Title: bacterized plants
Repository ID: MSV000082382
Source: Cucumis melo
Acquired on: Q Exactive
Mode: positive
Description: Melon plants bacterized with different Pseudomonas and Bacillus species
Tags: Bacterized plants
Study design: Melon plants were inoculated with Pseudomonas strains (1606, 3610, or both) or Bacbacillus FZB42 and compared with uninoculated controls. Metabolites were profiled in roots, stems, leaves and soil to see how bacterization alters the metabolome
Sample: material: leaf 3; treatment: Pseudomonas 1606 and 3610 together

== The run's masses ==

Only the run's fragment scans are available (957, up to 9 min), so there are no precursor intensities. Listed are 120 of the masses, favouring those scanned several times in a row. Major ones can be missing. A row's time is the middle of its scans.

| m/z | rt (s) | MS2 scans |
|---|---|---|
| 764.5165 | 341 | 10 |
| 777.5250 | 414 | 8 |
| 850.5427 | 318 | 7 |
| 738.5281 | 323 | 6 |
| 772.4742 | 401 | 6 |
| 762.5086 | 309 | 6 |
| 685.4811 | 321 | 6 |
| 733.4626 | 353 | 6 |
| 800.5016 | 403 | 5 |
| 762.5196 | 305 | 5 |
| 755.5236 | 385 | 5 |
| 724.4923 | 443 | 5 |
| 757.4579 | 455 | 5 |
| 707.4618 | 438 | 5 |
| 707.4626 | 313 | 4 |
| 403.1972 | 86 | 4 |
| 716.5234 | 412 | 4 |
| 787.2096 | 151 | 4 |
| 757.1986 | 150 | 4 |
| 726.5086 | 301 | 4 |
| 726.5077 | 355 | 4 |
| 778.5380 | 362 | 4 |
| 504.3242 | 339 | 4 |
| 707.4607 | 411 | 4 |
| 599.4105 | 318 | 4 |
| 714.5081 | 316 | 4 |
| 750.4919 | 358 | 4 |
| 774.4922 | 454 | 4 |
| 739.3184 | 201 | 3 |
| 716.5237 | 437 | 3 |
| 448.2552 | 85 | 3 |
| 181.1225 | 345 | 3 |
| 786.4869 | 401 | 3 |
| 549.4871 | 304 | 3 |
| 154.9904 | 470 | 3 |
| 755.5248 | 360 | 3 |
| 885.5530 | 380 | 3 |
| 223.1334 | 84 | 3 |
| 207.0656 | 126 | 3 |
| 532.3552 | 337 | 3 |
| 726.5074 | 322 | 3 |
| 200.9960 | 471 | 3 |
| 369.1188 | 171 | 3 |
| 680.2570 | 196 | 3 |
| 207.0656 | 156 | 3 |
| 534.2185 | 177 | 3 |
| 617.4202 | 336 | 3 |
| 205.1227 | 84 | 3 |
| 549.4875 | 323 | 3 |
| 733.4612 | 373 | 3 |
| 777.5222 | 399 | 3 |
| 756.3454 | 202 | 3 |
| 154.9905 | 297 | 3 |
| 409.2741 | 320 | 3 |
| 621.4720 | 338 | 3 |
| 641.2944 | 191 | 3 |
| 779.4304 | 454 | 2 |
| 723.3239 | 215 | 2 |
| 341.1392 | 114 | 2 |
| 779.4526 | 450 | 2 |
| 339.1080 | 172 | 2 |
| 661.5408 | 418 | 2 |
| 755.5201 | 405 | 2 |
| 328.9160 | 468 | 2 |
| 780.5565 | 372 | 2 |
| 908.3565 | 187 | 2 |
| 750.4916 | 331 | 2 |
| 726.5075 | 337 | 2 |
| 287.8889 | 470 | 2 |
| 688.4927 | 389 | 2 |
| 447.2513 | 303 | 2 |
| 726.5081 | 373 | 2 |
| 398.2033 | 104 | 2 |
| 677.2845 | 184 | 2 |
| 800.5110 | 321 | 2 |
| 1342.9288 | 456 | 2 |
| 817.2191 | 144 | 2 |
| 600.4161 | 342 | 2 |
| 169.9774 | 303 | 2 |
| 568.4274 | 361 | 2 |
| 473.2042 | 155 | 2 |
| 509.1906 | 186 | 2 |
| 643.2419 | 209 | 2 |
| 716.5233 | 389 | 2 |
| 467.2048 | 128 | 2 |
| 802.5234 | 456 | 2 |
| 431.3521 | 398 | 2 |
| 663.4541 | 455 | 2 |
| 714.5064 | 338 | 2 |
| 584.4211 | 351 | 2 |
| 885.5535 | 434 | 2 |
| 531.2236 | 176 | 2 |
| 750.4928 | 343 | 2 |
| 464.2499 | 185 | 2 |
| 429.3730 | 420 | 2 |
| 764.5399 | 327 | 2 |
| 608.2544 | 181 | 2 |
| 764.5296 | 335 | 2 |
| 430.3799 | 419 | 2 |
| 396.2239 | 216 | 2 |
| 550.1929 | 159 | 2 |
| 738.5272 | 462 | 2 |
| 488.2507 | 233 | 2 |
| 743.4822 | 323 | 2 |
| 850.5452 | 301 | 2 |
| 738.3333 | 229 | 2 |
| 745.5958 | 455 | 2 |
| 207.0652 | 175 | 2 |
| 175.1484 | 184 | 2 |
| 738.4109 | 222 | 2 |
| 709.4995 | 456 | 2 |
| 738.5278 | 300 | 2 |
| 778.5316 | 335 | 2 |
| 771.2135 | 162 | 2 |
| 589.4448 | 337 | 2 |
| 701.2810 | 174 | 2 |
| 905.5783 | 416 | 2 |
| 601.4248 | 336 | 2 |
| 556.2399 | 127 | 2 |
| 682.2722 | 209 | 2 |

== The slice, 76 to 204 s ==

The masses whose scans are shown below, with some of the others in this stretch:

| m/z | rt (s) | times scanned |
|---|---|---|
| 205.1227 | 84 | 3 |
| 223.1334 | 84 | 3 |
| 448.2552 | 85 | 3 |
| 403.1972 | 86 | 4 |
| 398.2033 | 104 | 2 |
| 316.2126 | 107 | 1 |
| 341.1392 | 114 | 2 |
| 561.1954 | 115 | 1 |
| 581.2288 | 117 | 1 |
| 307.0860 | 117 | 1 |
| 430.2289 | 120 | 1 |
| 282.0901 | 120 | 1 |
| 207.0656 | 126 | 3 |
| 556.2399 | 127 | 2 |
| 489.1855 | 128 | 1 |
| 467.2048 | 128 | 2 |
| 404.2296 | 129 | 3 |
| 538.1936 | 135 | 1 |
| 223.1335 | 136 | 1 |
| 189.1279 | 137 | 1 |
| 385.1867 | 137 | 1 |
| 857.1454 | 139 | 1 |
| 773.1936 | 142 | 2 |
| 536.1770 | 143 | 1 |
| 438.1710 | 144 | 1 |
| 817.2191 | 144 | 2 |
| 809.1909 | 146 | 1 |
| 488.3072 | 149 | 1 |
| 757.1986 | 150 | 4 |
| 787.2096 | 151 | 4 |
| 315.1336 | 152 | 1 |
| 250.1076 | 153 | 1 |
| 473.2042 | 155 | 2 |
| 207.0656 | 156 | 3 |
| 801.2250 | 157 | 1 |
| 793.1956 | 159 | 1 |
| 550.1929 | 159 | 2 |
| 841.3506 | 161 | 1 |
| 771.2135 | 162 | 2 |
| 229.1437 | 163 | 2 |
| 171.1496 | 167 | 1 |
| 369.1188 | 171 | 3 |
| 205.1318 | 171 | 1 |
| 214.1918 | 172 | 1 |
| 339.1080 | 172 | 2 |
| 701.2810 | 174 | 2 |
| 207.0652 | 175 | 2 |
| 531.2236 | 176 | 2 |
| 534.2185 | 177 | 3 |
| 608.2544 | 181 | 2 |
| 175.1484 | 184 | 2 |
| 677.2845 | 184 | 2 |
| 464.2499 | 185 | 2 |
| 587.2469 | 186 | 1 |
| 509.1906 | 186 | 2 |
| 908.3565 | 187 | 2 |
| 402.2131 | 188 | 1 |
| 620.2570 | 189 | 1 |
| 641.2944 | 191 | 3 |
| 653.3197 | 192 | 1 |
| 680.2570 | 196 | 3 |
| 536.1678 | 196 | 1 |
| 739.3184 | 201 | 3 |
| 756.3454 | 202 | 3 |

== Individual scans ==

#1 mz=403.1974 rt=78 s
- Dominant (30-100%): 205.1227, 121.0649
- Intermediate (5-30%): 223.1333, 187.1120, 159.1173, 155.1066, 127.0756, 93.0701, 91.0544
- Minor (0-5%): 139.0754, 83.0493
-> Ion C19H31O9+, likely [M+H]+ of C19H30O9; structure open.
Annotated peaks:
83.0493 C5H7O+
91.0544 C7H7+
93.0701 C7H9+
121.0649 C8H9O+
127.0756 C7H11O2+
139.0754 C8H11O2+
155.1066 C9H15O2+
159.1173 C12H15+
187.1120 C13H15O+
205.1227 C13H17O2+ (C6H14O7 lost)
223.1333 C13H19O3+ (C6H12O6 lost)

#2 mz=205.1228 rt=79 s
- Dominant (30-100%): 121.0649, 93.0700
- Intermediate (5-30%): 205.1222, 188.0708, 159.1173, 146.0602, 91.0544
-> Ion formula C13H17O2+; adduct and structure open. A better scan would help confirm this.
Annotated peaks:
91.0544 C7H7+ (C6H10O2 lost)
93.0700 C7H9+ (C6H8O2 lost)
121.0649 C8H9O+ (C5H8O lost)
159.1173 C12H15+ (CH2O2 lost)
205.1222 precursor

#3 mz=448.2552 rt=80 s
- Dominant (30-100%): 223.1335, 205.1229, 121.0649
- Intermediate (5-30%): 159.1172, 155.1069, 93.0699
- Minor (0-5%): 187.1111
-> Tentative composition C21H38NO9+.
Annotated peaks:
93.0699 C7H9+
121.0649 C8H9O+
155.1069 C9H15O2+
159.1172 C12H15+
187.1111 C13H15O+
205.1229 C13H17O2+
223.1335 C13H19O3+

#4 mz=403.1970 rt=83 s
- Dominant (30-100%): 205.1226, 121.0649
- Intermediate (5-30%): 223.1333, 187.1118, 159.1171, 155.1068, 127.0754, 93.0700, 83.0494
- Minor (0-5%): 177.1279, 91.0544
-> Ion C19H31O9+, likely [M+H]+ of C19H30O9; structure open.
Annotated peaks:
83.0494 C5H7O+
91.0544 C7H7+
93.0700 C7H9+
121.0649 C8H9O+
127.0754 C7H11O2+
155.1068 C9H15O2+
159.1171 C12H15+
177.1279 C12H17O+
187.1118 C13H15O+
205.1226 C13H17O2+ (C6H14O7 lost)
223.1333 C13H19O3+ (C6H12O6 lost)

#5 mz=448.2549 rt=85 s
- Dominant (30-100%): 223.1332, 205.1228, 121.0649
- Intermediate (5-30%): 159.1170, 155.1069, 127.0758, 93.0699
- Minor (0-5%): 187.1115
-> Tentative composition C21H38NO9+.
Annotated peaks:
93.0699 C7H9+
121.0649 C8H9O+
127.0758 C7H11O2+
155.1069 C9H15O2+
159.1170 C12H15+
187.1115 C13H15O+
205.1228 C13H17O2+
223.1332 C13H19O3+

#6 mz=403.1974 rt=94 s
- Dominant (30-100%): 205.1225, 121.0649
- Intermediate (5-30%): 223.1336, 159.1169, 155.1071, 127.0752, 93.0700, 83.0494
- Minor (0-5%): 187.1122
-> Ion C19H31O9+, likely [M+H]+ of C19H30O9; structure open.
Annotated peaks:
83.0494 C5H7O+
93.0700 C7H9+
121.0649 C8H9O+
127.0752 C7H11O2+
155.1071 C9H15O2+
159.1169 C12H15+
187.1122 C13H15O+
205.1225 C13H17O2+ (C6H14O7 lost)
223.1336 C13H19O3+ (C6H12O6 lost)

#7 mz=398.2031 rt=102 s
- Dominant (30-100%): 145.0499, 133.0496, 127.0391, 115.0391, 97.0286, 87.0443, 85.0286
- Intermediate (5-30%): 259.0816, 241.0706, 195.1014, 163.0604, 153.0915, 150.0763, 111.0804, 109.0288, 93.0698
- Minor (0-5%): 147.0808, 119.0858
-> [M+NH4]+ of C16H28O10; a weak lead is C=C(C)CCOC1OC(COC2OCC(O)C(O)C2O)C(O)C(O)C1O or something close to it.
Ranked candidates for C16H28O10 [M+NH4]+:
C=C(C)CCOC1OC(COC2OCC(O)C(O)C2O)C(O)C(O)C1O 8%
C=C(C)CCOC1OC(COC2OC(CO)C(O)C2O)C(O)C(O)C1O 5%
CCC=CCOC1OC(COC2OCC(O)C(O)C2O)C(O)C(O)C1O 5%
none of these 82%
Annotated peaks:
85.0286 C4H5O2+
87.0443 C4H7O2+
93.0698 C7H9+
97.0286 C5H5O2+
109.0288 C6H5O2+
111.0804 C7H11O+
115.0391 C5H7O3+
119.0858 C9H11+
127.0391 C6H7O3+
133.0496 C5H9O4+
145.0499 C6H9O4+
147.0808 C10H11O+
150.0763 C5H12NO4+
153.0915 C9H13O2+
163.0604 C6H11O5+
195.1014 C11H15O3+

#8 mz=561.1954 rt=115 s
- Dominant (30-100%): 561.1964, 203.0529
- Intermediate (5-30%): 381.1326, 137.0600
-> Likely Tanegoside (Not validated), COc1cc(C2OCC(C(OC3OC(CO)C(O)C(O)C3O)c3ccc(O)c(OC)c3)C2CO)ccc1O or a close isomer (C26H34O12, [M+Na]+).
Ranked candidates for C26H34O12 [M+Na]+:
Tanegoside (Not validated), COc1cc(C2OCC(C(OC3OC(CO)C(O)C(O)C3O)c3ccc(O)c(OC)c3)C2CO)ccc1O 18%
none of these 82%
Annotated peaks:
137.0600 C8H9O2+
203.0529 C6H12NaO6+
381.1326 C20H22NaO6+ (C6H12O6 lost)
561.1964 precursor

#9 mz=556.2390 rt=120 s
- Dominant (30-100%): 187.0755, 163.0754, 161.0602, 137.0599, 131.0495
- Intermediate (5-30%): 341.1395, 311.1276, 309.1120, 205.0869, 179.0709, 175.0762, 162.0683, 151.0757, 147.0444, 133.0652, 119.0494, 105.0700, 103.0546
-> [M+NH4]+ of C26H34O12; a weak lead is COc1cc(C(OC2OC(CO)C(O)C(O)C2O)C(CO)Oc2ccc(C=CCO)cc2OC)ccc1O or something close to it.
Annotated peaks:
103.0546 C8H7+
105.0700 C8H9+
119.0494 C8H7O+
131.0495 C9H7O+
133.0652 C9H9O+
137.0599 C8H9O2+
147.0444 C9H7O2+
151.0757 C9H11O2+
161.0602 C10H9O2+
163.0754 C10H11O2+
175.0762 C11H11O2+
179.0709 C10H11O3+
187.0755 C12H11O2+
205.0869 C12H13O3+

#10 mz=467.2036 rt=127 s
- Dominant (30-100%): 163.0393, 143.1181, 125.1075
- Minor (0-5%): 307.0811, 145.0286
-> Tentative composition C22H31N2O9+.
Annotated peaks:
125.1075 C7H13N2+
143.1181 C7H15N2O+
145.0286 C9H5O2+
163.0393 C9H7O3+
307.0811 C15H15O7+ (C7H16N2O2 lost)

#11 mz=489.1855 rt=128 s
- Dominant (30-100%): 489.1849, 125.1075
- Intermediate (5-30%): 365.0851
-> Low-mass fragments fit 125.1075 C7H13N2+. Candidate ion formulas, none certain: C22H30N2NaO9+ 0.29; C28H29N2O4S+ 0.13.

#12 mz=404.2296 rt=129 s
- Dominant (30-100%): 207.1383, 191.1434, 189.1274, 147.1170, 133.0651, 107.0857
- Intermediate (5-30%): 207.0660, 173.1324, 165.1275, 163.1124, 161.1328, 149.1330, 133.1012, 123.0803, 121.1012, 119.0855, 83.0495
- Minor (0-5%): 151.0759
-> Ion C19H34NO8+, likely [M+NH4]+ of C19H30O8; structure open.
Annotated peaks:
83.0495 C5H7O+
107.0857 C8H11+
119.0855 C9H11+
121.1012 C9H13+
123.0803 C8H11O+
133.0651 C9H9O+
133.1012 C10H13+
147.1170 C11H15+
149.1330 C11H17+
151.0759 C9H11O2+
161.1328 C12H17+
163.1124 C11H15O+
165.1275 C11H17O+
173.1324 C13H17+
189.1274 C13H17O+
191.1434 C13H19O+
207.0660 C11H11O4+
207.1383 C13H19O2+ (C6H15NO6 lost)

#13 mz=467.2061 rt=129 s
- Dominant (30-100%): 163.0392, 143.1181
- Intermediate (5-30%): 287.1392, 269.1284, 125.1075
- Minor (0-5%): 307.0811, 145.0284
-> Tentative composition C22H31N2O9+.
Annotated peaks:
125.1075 C7H13N2+
143.1181 C7H15N2O+
145.0284 C9H5O2+
163.0392 C9H7O3+
269.1284 C16H17N2O2+ (C6H14O7 lost)
287.1392 C16H19N2O3+ (C6H12O6 lost)
307.0811 C15H15O7+ (C7H16N2O2 lost)

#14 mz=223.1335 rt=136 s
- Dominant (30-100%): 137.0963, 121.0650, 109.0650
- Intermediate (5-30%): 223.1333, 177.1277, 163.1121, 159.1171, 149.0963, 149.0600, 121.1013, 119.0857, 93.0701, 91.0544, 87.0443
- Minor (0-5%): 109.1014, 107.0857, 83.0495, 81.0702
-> Ion formula C13H19O3+; adduct and structure open.
Annotated peaks:
81.0702 C6H9+ (C7H10O3 lost)
83.0495 C5H7O+ (C8H12O2 lost)
87.0443 C4H7O2+ (C9H12O lost)
91.0544 C7H7+ (C6H12O3 lost)
93.0701 C7H9+ (C6H10O3 lost)
107.0857 C8H11+ (C5H8O3 lost)
109.0650 C7H9O+ (C6H10O2 lost)
109.1014 C8H13+ (C5H6O3 lost)
119.0857 C9H11+ (C4H8O3 lost)
121.0650 C8H9O+ (C5H10O2 lost)
121.1013 C9H13+ (C4H6O3 lost)
137.0963 C9H13O+ (C4H6O2 lost)
149.0600 C9H9O2+ (C4H10O lost)
149.0963 C10H13O+ (C3H6O2 lost)
159.1171 C12H15+ (CH2O2 + H2O lost)
163.1121 C11H15O+ (C2H4O2 lost)
177.1277 C12H17O+ (CH2O2 lost)
223.1333 precursor

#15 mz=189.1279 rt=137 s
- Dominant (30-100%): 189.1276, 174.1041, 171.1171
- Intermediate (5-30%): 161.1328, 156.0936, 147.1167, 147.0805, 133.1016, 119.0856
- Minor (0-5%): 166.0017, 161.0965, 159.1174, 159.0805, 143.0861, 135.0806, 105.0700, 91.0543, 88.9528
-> Ion formula C13H17O+; adduct and structure open.
Annotated peaks:
91.0543 C7H7+ (C6H10O lost)
105.0700 C8H9+ (C5H8O lost)
119.0856 C9H11+ (C4H6O lost)
133.1016 C10H13+ (C3H4O lost)
135.0806 C9H11O+ (C4H6 lost)
143.0861 C11H11+ (C2H6O lost)
147.0805 C10H11O+ (C3H6 lost)
147.1167 C11H15+ (C2H2O lost)
156.0936 C12H12+•
159.0805 C11H11O+ (C2H6 lost)
159.1174 C12H15+ (CH2O lost)
161.0965 C11H13O+ (C2H4 lost)
161.1328 C12H17+ (CO lost)
171.1171 C13H15+ (H2O lost)
174.1041 C12H14O+•
189.1276 precursor

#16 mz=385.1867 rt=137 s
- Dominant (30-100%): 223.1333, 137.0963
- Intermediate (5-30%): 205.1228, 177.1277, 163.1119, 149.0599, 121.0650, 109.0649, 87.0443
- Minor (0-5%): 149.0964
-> Ion C19H29O8+, likely [M+H]+ of C19H28O8; structure open.
Ranked candidates for C19H28O8 [M+H]+:
CC1=CC(=O)CC(C)(C)C1C=CC(=O)COC1OC(CO)C(O)C(O)C1O (in silico) 10%
Excoecarioside B, CC1C=CC2(O1)C(COC1OC(CO)C(O)C(O)C1O)=CC(=O)CC2(C)C 7%
none of these 83%
Annotated peaks:
87.0443 C4H7O2+
109.0649 C7H9O+
121.0650 C8H9O+
137.0963 C9H13O+
149.0599 C9H9O2+
149.0964 C10H13O+
163.1119 C11H15O+
177.1277 C12H17O+
205.1228 C13H17O2+ (C6H12O6 lost)
223.1333 C13H19O3+ (C6H10O5 lost)

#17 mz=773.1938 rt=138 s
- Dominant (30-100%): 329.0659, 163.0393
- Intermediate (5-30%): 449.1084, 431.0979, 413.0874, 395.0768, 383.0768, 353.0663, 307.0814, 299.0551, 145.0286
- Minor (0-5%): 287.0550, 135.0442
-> Ion C36H37O19+, likely [M+H]+ of C36H36O19; structure open.
Ranked candidates for C36H36O19 [M+H]+:
O=C(C=Cc1ccc(O)c(O)c1)OCC1OC(OC2C(c3c(O)cc4oc(-c5ccc(O)c(O)c5)cc(=O)c4c3O)OC(CO)C(O)C2O)C(O)C(O)C1O (in silico) 14%
O=C(C=Cc1ccc(O)c(O)c1)OCC1OC(Oc2cc3oc(-c4ccc(O)c(O)c4)cc(=O)c3c(O)c2C2OC(CO)C(O)C(O)C2O)C(O)C(O)C1O (in silico) 6%
none of these 80%
Annotated peaks:
135.0442 C8H7O2+
145.0286 C9H5O2+
163.0393 C9H7O3+
287.0550 C15H11O6+
299.0551 C16H11O6+
307.0814 C15H15O7+
329.0659 C17H13O7+
353.0663 C19H13O7+
383.0768 C20H15O8+
395.0768 C21H15O8+
413.0874 C21H17O9+
431.0979 C21H19O10+
449.1084 C21H21O11+

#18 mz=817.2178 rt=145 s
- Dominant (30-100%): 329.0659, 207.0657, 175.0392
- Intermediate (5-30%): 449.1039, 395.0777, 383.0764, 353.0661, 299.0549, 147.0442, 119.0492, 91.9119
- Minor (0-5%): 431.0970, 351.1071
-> [M+H]+ of C38H40O20; a weak lead is 7-O-(6-sinapoylglucosyl)isoorientin, COc1cc(C=CC(=O)OCC2OC(Oc3cc4oc(-c5ccc(O)c(O)c5)cc(=O)c4c(O)c3C3OC(CO)C(O)C(O)C3O)C(O)C(O)C2O)cc(OC)c1O or something close to it.
Ranked candidates for C38H40O20 [M+H]+:
7-O-(6-sinapoylglucosyl)isoorientin, COc1cc(C=CC(=O)OCC2OC(Oc3cc4oc(-c5ccc(O)c(O)c5)cc(=O)c4c(O)c3C3OC(CO)C(O)C(O)C3O)C(O)C(O)C2O)cc(OC)c1O 27%
none of these 73%
Annotated peaks:
119.0492 C8H7O+
147.0442 C9H7O2+
175.0392 C10H7O3+
207.0657 C11H11O4+
299.0549 C16H11O6+
329.0659 C17H13O7+
351.1071 C17H19O8+
353.0661 C19H13O7+
383.0764 C20H15O8+
395.0777 C21H15O8+
431.0970 C21H19O10+
449.1039 C28H17O6+

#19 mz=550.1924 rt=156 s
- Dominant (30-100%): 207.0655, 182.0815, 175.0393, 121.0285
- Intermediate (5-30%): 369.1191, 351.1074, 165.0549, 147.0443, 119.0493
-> Ion C26H32NO12+, likely [M+H]+ of C26H31NO12; structure open.
Annotated peaks:
119.0493 C8H7O+
121.0285 C7H5O2+
147.0443 C9H7O2+
165.0549 C9H9O3+
175.0393 C10H7O3+
182.0815 C9H12NO3+
207.0655 C11H11O4+
351.1074 C17H19O8+ (C9H13NO4 lost)
369.1191 C17H21O9+ (C9H11NO3 lost)

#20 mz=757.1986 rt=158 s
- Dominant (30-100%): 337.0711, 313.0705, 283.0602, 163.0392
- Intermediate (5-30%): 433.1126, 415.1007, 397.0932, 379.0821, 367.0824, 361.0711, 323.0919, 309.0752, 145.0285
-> [M+H]+ of C36H36O18; a weak lead is O=C(C=Cc1ccc(O)c(O)c1)OCC1OC(OC2C(c3c(O)cc4oc(-c5ccc(O)cc5)cc(=O)c4c3O)OC(CO)C(O)C2O)C(O)C(O)C1O or something close to it.
Ranked candidates for C36H36O18 [M+H]+:
O=C(C=Cc1ccc(O)c(O)c1)OCC1OC(OC2C(c3c(O)cc4oc(-c5ccc(O)cc5)cc(=O)c4c3O)OC(CO)C(O)C2O)C(O)C(O)C1O 23%
Isovitexin 7-O-(6'''-caffeoyl)-glucopyranoside, O=C(C=Cc1ccc(O)c(O)c1)OCC1OC(Oc2cc3oc(-c4ccc(O)cc4)cc(=O)c3c(O)c2C2OC(CO)C(O)C(O)C2O)C(O)C(O)C1O 8%
none of these 69%
Annotated peaks:
145.0285 C9H5O2+
163.0392 C9H7O3+
283.0602 C16H11O5+
309.0752 C18H13O5+
313.0705 C17H13O6+
323.0919 C19H15O5+
337.0711 C19H13O6+
361.0711 C21H13O6+
367.0824 C20H15O7+
379.0821 C21H15O7+
397.0932 C21H17O8+
433.1126 C21H21O10+

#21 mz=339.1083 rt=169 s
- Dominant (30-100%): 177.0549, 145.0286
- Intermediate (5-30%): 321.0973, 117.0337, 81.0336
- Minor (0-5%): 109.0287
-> [M+H-H2O]+ of C16H20O9; a weak lead is HY-N2723, COc1cc(C=CC(=O)OCC2OC(O)C(O)C(O)C2O)ccc1O or something close to it.
Ranked candidates for C16H20O9 [M+H-H2O]+:
HY-N2723, COc1cc(C=CC(=O)OCC2OC(O)C(O)C(O)C2O)ccc1O 19%
Feruloyl Hexoside, COc1cc(C=CC(=O)OC2OC(CO)C(O)C(O)C2O)ccc1O 14%
none of these 67%
Annotated peaks:
81.0336 C5H5O+
109.0287 C6H5O2+
117.0337 C8H5O+
145.0286 C9H5O2+ (C7H14O6 lost)
177.0549 C10H9O3+ (C6H10O5 lost)
321.0973 C16H17O7+ (H2O lost)

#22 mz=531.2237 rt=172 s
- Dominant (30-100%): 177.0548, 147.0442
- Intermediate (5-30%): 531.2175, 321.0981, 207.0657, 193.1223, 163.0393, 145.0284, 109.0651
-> Tentative composition C28H35O10+.
Annotated peaks:
109.0651 C7H9O+
145.0284 C9H5O2+
147.0442 C9H7O2+
163.0393 C9H7O3+
177.0548 C10H9O3+
193.1223 C12H17O2+
207.0657 C11H11O4+
321.0981 C16H17O7+
531.2175 precursor

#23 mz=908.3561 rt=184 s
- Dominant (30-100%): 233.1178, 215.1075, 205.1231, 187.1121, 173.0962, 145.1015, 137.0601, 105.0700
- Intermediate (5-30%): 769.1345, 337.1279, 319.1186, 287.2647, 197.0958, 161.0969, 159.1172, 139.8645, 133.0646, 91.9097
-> Low-mass fragments fit 159.1172 C12H15+, 145.1015 C11H13+, 105.0700 C8H9+.

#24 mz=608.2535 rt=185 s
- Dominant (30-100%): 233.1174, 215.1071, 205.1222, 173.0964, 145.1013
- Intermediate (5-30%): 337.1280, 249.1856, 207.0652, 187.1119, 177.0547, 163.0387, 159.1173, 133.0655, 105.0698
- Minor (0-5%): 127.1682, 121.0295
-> Tentative composition C26H42NO15+.
Annotated peaks:
105.0698 C8H9+
121.0295 C7H5O2+
133.0655 C9H9O+
145.1013 C11H13+
159.1173 C12H15+
163.0387 C9H7O3+
173.0964 C12H13O+
177.0547 C10H9O3+
187.1119 C13H15O+
205.1222 C13H17O2+
207.0652 C11H11O4+
215.1071 C14H15O2+
233.1174 C14H17O3+
249.1856 C16H25O2+
337.1280 C17H21O7+

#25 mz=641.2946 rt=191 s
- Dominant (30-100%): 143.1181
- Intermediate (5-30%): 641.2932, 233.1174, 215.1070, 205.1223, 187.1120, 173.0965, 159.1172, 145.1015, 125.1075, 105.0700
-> Low-mass fragments fit 159.1172 C12H15+, 145.1015 C11H13+, 143.1181 C7H15N2O+, 125.1075 C7H13N2+, 105.0700 C8H9+. Candidate ion formulas, none certain: C30H45N2O13+ 0.08.

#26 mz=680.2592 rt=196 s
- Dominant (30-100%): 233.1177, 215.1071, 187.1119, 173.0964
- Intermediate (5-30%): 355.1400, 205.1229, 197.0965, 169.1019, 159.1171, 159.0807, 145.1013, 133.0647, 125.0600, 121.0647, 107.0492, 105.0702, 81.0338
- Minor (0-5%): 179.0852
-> Low-mass fragments fit 169.1019 C13H13+, 159.1171 C12H15+, 145.1013 C11H13+, 125.0600 C7H9O2+, 107.0492 C7H7O+, 105.0702 C8H9+, 81.0338 C5H5O+. Candidate ion formulas, none certain: C25H46NO20+ 0.38; C32H42NO15+ 0.08.

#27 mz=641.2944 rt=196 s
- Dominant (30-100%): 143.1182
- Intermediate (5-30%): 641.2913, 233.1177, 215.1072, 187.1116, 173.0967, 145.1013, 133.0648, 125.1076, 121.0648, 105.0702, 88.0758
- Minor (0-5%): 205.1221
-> Low-mass fragments fit 145.1013 C11H13+, 143.1182 C7H15N2O+, 125.1076 C7H13N2+, 105.0702 C8H9+, 88.0758 C4H10NO+. Candidate ion formulas, none certain: C30H45N2O13+ 0.12.

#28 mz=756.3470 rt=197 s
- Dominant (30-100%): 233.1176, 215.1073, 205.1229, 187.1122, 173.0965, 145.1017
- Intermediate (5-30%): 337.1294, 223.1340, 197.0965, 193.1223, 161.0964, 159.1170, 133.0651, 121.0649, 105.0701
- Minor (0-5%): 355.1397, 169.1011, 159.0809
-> Tentative composition C36H54NO16+.
Annotated peaks:
105.0701 C8H9+
121.0649 C8H9O+
133.0651 C9H9O+
145.1017 C11H13+
159.0809 C11H11O+
159.1170 C12H15+
161.0964 C11H13O+
169.1011 C13H13+
173.0965 C12H13O+
187.1122 C13H15O+
193.1223 C12H17O2+
197.0965 C14H13O+
205.1229 C13H17O2+
215.1073 C14H15O2+
223.1340 C13H19O3+
233.1176 C14H17O3+
337.1294 C17H21O7+
355.1397 C17H23O8+

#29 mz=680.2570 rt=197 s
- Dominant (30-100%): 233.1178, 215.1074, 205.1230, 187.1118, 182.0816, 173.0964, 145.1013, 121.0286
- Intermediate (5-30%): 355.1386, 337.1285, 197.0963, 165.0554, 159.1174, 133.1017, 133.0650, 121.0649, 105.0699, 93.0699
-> Candidate ion formulas, none certain: C32H42NO15+ 0.70. The first would be C32H38O15 as [M+NH4]+. Under C32H42NO15+: fragments: 355.1386 C17H23O8+, 337.1285 C17H21O7+, 233.1178 C14H17O3+, 215.1074 C14H15O2+, 205.1230 C13H17O2+, 197.0963 C14H13O+, 187.1118 C13H15O+, 182.0816 C9H12NO3+, 173.0964 C12H13O+, 165.0554 C9H9O3+, 159.1174 C12H15+, 145.1013 C11H13+, 133.1017 C10H13+, 133.0650 C9H9O+, 121.0649 C8H9O+, 121.0286 C7H5O2+, 105.0699 C8H9+, 93.0699 C7H9+.

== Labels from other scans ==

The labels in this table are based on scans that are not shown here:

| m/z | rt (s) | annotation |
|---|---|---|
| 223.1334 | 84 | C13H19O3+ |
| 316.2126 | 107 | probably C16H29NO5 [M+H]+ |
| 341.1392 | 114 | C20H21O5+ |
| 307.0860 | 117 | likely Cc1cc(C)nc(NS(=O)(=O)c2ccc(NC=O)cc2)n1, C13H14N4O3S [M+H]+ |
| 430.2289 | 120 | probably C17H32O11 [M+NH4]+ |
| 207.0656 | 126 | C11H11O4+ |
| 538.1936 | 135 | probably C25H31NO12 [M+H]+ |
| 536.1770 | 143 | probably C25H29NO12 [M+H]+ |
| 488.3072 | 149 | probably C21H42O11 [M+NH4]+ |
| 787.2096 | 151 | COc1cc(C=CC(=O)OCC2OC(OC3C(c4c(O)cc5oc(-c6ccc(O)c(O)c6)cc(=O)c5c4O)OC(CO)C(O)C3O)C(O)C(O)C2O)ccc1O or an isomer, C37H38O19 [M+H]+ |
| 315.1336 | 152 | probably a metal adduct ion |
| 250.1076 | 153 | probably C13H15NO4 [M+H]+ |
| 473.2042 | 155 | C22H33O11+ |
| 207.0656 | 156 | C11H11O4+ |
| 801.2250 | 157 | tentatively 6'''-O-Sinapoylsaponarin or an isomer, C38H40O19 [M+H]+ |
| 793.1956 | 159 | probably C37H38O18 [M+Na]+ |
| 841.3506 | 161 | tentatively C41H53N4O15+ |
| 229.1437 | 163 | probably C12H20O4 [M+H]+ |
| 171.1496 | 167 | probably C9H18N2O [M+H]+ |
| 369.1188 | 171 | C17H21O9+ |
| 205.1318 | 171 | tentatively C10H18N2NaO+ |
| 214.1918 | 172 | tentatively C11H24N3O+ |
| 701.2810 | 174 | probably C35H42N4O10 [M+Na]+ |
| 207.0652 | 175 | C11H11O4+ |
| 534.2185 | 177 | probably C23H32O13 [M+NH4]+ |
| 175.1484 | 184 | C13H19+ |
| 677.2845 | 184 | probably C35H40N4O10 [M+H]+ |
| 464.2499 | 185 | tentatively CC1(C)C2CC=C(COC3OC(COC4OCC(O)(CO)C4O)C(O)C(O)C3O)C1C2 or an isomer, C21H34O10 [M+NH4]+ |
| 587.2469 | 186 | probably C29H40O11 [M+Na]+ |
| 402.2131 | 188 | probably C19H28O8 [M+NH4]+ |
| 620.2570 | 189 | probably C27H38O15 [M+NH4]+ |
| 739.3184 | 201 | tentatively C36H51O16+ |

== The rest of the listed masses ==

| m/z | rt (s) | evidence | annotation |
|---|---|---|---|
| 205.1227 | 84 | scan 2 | probably C13H17O2+ |
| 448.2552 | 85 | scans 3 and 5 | tentatively C21H38NO9+ |
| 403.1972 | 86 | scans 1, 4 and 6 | probably C19H30O9 [M+H]+ |
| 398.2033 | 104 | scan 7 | tentatively C=C(C)CCOC1OC(COC2OCC(O)C(O)C2O)C(O)C(O)C1O or an isomer, C16H28O10 [M+NH4]+ |
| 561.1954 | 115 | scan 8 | likely Tanegoside (Not validated) or an isomer, C26H34O12 [M+Na]+ |
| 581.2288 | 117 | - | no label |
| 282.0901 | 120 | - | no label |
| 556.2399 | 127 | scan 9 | tentatively COc1cc(C(OC2OC(CO)C(O)C(O)C2O)C(CO)Oc2ccc(C=CCO)cc2OC)ccc1O or an isomer, C26H34O12 [M+NH4]+ |
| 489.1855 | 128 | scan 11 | no label |
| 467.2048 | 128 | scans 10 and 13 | tentatively C22H31N2O9+ |
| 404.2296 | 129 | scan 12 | probably C19H30O8 [M+NH4]+ |
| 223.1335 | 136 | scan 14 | C13H19O3+ |
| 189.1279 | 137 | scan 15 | C13H17O+ |
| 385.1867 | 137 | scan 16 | probably C19H28O8 [M+H]+ |
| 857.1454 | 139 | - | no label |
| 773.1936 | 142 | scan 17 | probably C36H36O19 [M+H]+ |
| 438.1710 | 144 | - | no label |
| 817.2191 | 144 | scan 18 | tentatively 7-O-(6-sinapoylglucosyl)isoorientin or an isomer, C38H40O20 [M+H]+ |
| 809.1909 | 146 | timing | probably [M+Na]+ of the molecule that gives 787.2096 (C37H38O19) |
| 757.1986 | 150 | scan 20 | tentatively O=C(C=Cc1ccc(O)c(O)c1)OCC1OC(OC2C(c3c(O)cc4oc(-c5ccc(O)cc5)cc(=O)c4c3O)OC(CO)C(O)C2O)C(O)C(O)C1O or an isomer, C36H36O18 [M+H]+ |
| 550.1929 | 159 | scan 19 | probably C26H31NO12 [M+H]+ |
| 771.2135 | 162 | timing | probably [M+H]+ of the molecule that gives 793.1956 (C37H38O18) |
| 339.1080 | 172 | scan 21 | tentatively HY-N2723 or an isomer, C16H20O9 [M+H-H2O]+ |
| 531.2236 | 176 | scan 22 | tentatively C28H35O10+ |
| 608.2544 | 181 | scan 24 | tentatively C26H42NO15+ |
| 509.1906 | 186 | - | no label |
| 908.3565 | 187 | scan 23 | no label |
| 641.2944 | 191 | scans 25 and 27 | no label |
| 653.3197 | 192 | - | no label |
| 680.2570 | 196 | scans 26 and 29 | no label |
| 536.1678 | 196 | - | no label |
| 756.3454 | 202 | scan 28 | tentatively C36H54NO16+ |

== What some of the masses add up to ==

- At 151 s, 2 masses probably come from one molecule, COc1cc(C=CC(=O)OCC2OC(OC3C(c4c(O)cc5oc(-c6ccc(O)c(O)c6)cc(=O)c5c4O)OC(CO)C(O)C3O)C(O)C(O)C2O)ccc1O or an isomer (C37H38O19): 787.2096 [M+H]+ and 809.1909 [M+Na]+.
- At 159 s, 2 masses probably come from one molecule, C37H38O18: 793.1956 [M+Na]+ and 771.2135 [M+H]+.